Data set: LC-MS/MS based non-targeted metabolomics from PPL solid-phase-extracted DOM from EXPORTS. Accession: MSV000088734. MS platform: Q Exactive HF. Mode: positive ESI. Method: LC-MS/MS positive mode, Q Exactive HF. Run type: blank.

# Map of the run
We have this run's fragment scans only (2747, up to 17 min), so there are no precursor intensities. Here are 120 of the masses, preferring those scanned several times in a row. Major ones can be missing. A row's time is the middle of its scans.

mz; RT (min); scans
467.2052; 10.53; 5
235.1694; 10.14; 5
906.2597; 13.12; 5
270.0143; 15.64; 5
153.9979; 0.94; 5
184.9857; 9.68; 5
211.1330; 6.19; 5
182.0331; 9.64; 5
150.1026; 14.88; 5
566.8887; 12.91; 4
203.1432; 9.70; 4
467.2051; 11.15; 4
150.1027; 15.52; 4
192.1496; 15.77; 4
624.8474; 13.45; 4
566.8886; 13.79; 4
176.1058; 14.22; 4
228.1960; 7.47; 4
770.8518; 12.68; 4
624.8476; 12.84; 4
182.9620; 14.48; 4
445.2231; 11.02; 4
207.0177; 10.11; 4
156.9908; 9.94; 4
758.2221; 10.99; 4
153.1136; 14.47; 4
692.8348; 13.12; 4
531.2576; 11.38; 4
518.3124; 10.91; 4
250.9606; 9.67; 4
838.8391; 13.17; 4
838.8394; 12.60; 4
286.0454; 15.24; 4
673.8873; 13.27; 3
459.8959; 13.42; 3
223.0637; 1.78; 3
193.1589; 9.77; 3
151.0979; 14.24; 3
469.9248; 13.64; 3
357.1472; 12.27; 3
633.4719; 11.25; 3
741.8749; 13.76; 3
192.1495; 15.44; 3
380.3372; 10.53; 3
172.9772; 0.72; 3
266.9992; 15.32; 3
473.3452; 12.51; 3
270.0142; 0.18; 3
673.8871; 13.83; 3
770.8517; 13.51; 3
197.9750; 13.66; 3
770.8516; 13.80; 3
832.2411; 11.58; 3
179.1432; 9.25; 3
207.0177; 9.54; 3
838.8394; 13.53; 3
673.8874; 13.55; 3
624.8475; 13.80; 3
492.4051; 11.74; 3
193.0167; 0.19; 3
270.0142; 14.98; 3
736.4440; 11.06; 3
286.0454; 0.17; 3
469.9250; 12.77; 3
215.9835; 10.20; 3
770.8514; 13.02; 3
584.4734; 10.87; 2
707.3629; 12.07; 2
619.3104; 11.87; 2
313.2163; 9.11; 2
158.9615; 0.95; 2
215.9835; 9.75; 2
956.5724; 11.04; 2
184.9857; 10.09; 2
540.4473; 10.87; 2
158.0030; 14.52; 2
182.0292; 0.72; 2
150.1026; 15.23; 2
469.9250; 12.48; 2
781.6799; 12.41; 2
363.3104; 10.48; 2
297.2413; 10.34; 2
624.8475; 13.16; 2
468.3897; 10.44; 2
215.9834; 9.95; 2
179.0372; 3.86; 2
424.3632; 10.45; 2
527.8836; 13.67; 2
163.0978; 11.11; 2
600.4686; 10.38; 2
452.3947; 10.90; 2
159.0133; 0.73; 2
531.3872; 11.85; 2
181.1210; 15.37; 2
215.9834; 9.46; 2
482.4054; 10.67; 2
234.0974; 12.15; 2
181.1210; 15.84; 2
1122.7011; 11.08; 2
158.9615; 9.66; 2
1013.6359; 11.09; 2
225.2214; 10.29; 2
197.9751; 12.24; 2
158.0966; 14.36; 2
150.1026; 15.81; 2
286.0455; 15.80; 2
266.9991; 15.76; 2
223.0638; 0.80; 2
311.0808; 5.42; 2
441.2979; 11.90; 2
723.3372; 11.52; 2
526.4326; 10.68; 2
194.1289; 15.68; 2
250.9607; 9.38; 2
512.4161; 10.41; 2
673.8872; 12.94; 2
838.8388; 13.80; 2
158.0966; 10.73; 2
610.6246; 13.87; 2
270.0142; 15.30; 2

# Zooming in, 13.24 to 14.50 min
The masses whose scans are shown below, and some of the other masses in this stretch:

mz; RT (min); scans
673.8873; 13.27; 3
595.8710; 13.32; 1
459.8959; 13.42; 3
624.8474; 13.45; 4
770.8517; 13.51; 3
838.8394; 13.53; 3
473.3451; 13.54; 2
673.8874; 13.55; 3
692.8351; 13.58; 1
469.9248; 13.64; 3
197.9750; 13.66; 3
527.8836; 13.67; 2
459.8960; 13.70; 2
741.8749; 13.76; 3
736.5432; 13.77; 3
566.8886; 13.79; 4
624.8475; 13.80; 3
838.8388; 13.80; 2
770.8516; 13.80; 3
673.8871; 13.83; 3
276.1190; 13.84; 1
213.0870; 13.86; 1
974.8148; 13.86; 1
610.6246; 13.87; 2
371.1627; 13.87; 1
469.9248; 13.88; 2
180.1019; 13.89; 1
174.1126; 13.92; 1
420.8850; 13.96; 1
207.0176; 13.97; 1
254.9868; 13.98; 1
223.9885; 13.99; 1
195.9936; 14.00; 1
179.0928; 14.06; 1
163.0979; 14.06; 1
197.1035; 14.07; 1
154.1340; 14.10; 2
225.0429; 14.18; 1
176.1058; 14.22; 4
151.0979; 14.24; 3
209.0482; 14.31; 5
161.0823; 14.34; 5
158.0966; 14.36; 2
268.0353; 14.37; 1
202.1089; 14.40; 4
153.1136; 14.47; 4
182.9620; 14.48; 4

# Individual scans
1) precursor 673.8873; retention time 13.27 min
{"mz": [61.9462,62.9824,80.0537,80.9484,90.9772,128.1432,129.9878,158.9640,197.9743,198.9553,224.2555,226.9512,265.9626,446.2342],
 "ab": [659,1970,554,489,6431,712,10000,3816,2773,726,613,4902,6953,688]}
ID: Reads as inorganic or metal-containing ion.

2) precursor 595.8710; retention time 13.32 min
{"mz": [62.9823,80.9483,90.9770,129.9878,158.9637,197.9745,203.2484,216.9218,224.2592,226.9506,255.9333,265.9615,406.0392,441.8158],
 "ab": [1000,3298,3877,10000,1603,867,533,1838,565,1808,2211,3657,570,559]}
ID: Reads as inorganic or metal-containing ion.

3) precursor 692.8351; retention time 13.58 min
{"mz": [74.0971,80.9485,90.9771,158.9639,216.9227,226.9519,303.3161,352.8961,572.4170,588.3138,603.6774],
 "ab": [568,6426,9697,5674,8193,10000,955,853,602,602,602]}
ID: Reads as inorganic or metal-containing ion.

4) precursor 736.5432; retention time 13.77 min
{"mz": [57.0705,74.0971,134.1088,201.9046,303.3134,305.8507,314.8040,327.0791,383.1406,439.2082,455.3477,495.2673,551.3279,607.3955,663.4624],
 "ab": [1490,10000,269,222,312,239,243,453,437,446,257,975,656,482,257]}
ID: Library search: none. No formula scored well.

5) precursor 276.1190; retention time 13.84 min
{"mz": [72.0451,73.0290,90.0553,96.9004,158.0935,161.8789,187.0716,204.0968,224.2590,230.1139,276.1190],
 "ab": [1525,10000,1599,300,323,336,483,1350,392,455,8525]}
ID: Ion formula C10H18N3O6+; adduct and structure open.
Peak formulas, by exact mass: 276.1190: C10H18N3O6+ (precursor); 230.1139: C9H16N3O4+ loss of CH2O2; 187.0716: C7H11N2O4+ loss of C3H7NO2; 90.0553: C3H8NO2+; 73.0290: C3H5O2+; 72.0451: C3H6NO+

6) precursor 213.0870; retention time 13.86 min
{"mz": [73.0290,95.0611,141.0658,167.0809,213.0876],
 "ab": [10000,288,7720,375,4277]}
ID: Ion formula C9H13N2O4+; adduct and structure open.
Peak formulas, by exact mass: 213.0876: C9H13N2O4+ (precursor); 141.0658: C6H9N2O2+ loss of C3H4O2; 73.0290: C3H5O2+

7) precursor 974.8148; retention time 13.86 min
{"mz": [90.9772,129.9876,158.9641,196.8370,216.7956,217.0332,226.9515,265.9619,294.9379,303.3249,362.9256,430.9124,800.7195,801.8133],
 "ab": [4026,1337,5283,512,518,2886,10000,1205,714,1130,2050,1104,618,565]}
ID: Reads as salt cluster ion.

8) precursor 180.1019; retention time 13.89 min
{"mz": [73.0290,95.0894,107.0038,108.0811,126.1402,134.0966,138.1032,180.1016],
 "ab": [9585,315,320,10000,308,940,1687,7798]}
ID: Ion formula C10H14NO2+; adduct and structure open.
Peak formulas, by exact mass: 180.1016: C10H14NO2+ (precursor); 134.0966: C9H12N+ loss of CH2O2; 108.0811: C7H10N+ loss of C3H4O2; 73.0290: C3H5O2+
Chance of each structure for C10H13NO2 [M+H]+: 7% 3-hydroxy-N-(4-methylphenyl)propanamide, Cc1ccc(NC(=O)CCO)cc1; 3% 5-(3-hydroxypropionyl)-2,3-dihydro-1H-pyrrolizine, O=C(CCO)c1ccc2n1CCC2; 90% something else

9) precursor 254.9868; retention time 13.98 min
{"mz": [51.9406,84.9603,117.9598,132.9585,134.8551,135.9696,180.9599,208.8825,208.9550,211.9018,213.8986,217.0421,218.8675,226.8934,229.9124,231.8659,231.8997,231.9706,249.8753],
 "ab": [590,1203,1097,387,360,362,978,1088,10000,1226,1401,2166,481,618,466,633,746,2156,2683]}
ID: Reads as inorganic or metal-containing ion.

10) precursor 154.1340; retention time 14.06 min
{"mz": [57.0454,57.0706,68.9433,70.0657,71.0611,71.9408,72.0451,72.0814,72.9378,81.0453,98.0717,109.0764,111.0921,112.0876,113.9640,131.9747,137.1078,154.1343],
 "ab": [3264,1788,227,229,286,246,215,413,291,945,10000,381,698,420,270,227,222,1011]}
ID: Ion C8H16N3+, likely [M+H]+ of C8H15N3; structure open.
Peak formulas, by exact mass: 154.1343: C8H16N3+ (precursor); 112.0876: C5H10N3+ loss of C3H6; 111.0921: C6H11N2+ loss of C2H5N; 98.0717: C4H8N3+ loss of C4H8; 81.0453: C4H5N2+ loss of C4H11N; 72.0814: C4H10N+ loss of C4H6N2; 57.0706: C4H9+ loss of C4H7N3; 57.0454: C2H5N2+ loss of C6H11N

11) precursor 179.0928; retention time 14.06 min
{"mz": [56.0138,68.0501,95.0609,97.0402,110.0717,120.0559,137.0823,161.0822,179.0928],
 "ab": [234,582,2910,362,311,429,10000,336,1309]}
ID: Ion formula C8H11N4O+; adduct and structure open.
Peak formulas, by exact mass: 179.0928: C8H11N4O+ (precursor); 137.0823: C6H9N4+ loss of C2H2O; 120.0559: C6H6N3+ loss of C2H5NO; 95.0609: C5H7N2+ loss of C3H4N2O; 68.0501: C4H6N+

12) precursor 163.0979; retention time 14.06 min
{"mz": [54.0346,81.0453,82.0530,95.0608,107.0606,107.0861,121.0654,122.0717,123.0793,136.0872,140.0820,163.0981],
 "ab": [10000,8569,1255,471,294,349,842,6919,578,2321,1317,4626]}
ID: Ion formula C8H11N4+; adduct and structure open.
Peak formulas, by exact mass: 163.0981: C8H11N4+ (precursor); 136.0872: C7H10N3+ loss of HCN; 122.0717: C6H8N3+ loss of C2H3N; 95.0608: C5H7N2+ loss of C3H4N2; 81.0453: C4H5N2+ loss of C4H6N2; 54.0346: C3H4N+

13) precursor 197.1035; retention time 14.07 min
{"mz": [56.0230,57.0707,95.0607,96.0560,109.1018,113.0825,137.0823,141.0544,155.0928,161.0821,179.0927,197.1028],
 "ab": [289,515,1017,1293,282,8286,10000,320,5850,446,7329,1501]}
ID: Ion C8H13N4O2+, likely [M+H]+ of C8H12N4O2; structure open.
Peak formulas, by exact mass: 197.1028: C8H13N4O2+ (precursor); 179.0927: C8H11N4O+ loss of H2O; 161.0821: C8H9N4+ loss of 2 H2O; 155.0928: C6H11N4O+ loss of C2H2O; 137.0823: C6H9N4+ loss of C2H4O2; 113.0825: C4H9N4+ loss of C4H4O2; 96.0560: C4H6N3+; 95.0607: C5H7N2+; 57.0707: C4H9+

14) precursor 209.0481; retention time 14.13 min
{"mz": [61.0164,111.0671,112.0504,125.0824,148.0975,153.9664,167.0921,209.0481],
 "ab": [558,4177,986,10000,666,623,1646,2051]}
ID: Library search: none. No formula scored well.

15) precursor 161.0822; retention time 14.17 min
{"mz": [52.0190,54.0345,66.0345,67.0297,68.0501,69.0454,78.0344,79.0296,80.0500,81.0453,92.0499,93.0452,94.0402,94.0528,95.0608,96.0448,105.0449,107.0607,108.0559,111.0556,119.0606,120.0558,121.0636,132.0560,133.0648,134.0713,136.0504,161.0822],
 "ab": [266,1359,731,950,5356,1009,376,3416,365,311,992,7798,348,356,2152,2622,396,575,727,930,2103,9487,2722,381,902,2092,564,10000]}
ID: Ion formula C8H9N4+; adduct and structure open.
Peak formulas, by exact mass: 161.0822: C8H9N4+ (precursor); 134.0713: C7H8N3+ loss of HCN; 132.0560: C7H6N3+ loss of CH3N; 121.0636: C6H7N3+•; 120.0558: C6H6N3+ loss of C2H3N; 119.0606: C7H7N2+ loss of CH2N2; 108.0559: C5H6N3+ loss of C3H3N; 107.0607: C6H7N2+ loss of C2H2N2; 105.0449: C6H5N2+ loss of C2H4N2; 95.0608: C5H7N2+ loss of C3H2N2; 93.0452: C5H5N2+ loss of C3H4N2; 92.0499: C6H6N+ loss of C2H3N3; 79.0296: C4H3N2+ loss of C4H6N2; 69.0454: C3H5N2+ loss of C5H4N2; 68.0501: C4H6N+ loss of C4H3N3; 67.0297: C3H3N2+ loss of C5H6N2; 66.0345: C4H4N+ loss of C4H5N3; 54.0345: C3H4N+

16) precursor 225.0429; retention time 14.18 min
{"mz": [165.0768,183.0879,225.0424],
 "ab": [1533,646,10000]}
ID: Reads as inorganic or metal-containing ion. A better scan would help confirm this.

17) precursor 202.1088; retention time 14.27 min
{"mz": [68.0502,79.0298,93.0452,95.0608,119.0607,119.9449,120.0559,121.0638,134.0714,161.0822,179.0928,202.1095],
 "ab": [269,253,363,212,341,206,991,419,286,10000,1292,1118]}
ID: Ion formula C10H12N5+; adduct and structure open.
Peak formulas, by exact mass: 202.1095: C10H12N5+ (precursor); 161.0822: C8H9N4+ loss of C2H3N; 120.0559: C6H6N3+ loss of C4H6N2

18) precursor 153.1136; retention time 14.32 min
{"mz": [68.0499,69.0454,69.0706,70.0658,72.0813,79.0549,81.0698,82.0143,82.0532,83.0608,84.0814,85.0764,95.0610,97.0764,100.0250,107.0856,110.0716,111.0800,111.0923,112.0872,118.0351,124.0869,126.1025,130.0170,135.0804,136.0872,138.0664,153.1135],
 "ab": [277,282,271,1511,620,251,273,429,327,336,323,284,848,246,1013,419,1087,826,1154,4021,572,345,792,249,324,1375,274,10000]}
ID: Ion formula C7H13N4+; adduct and structure open.
Peak formulas, by exact mass: 153.1135: C7H13N4+ (precursor); 136.0872: C7H10N3+ loss of NH3; 126.1025: C6H12N3+ loss of HCN; 124.0869: C6H10N3+ loss of CH3N; 112.0872: C5H10N3+ loss of C2H3N; 111.0923: C6H11N2+ loss of CH2N2; 110.0716: C5H8N3+ loss of C2H5N; 97.0764: C5H9N2+ loss of C2H4N2; 95.0610: C5H7N2+ loss of C2H6N2; 85.0764: C4H9N2+ loss of C3H4N2; 84.0814: C5H10N+ loss of C2H3N3; 83.0608: C4H7N2+ loss of C3H6N2; 72.0813: C4H10N+ loss of C3H3N3; 70.0658: C4H8N+ loss of C3H5N3; 69.0706: C5H9+ loss of C2H4N4; 69.0454: C3H5N2+ loss of C4H8N2; 68.0499: C4H6N+ loss of C3H7N3

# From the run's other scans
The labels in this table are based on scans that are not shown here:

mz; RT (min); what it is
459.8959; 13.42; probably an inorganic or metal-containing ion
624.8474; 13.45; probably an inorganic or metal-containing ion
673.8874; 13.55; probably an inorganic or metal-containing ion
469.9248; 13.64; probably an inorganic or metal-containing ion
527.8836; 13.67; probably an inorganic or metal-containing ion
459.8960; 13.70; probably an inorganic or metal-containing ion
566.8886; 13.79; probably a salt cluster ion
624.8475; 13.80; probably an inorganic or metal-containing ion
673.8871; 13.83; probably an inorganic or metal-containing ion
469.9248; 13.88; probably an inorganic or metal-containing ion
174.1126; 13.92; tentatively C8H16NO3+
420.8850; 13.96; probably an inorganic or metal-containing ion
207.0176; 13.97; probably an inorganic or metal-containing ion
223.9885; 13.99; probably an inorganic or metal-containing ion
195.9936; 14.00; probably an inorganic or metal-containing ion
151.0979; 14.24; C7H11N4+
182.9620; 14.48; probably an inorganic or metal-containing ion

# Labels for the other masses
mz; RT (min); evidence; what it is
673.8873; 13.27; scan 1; probably an inorganic or metal-containing ion
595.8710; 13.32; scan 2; probably an inorganic or metal-containing ion
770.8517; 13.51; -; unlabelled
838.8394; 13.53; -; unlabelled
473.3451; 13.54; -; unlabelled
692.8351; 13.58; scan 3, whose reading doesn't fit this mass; unlabelled
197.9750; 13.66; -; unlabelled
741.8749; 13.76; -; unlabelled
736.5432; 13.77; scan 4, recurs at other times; unlabelled (perhaps background, or a peak's tail)
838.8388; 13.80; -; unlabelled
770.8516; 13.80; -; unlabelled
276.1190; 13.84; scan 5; C10H18N3O6+
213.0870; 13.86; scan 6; C9H13N2O4+
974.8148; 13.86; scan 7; probably a salt cluster ion
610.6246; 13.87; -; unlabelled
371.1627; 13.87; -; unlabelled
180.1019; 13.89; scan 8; C10H14NO2+
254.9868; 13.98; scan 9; probably an inorganic or metal-containing ion
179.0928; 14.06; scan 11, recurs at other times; C8H11N4O+ (perhaps background, or a peak's tail)
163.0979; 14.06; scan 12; C8H11N4+
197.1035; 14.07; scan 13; probably C8H12N4O2 [M+H]+
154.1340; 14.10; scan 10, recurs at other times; probably C8H15N3 [M+H]+ (perhaps background, or a peak's tail)
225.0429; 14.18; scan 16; probably an inorganic or metal-containing ion
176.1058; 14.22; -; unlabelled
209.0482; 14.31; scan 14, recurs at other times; unlabelled (perhaps background, or a peak's tail)
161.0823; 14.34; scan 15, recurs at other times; C8H9N4+ (perhaps background, or a peak's tail)
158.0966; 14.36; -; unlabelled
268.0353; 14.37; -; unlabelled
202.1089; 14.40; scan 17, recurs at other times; C10H12N5+ (perhaps background, or a peak's tail)
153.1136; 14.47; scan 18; C7H13N4+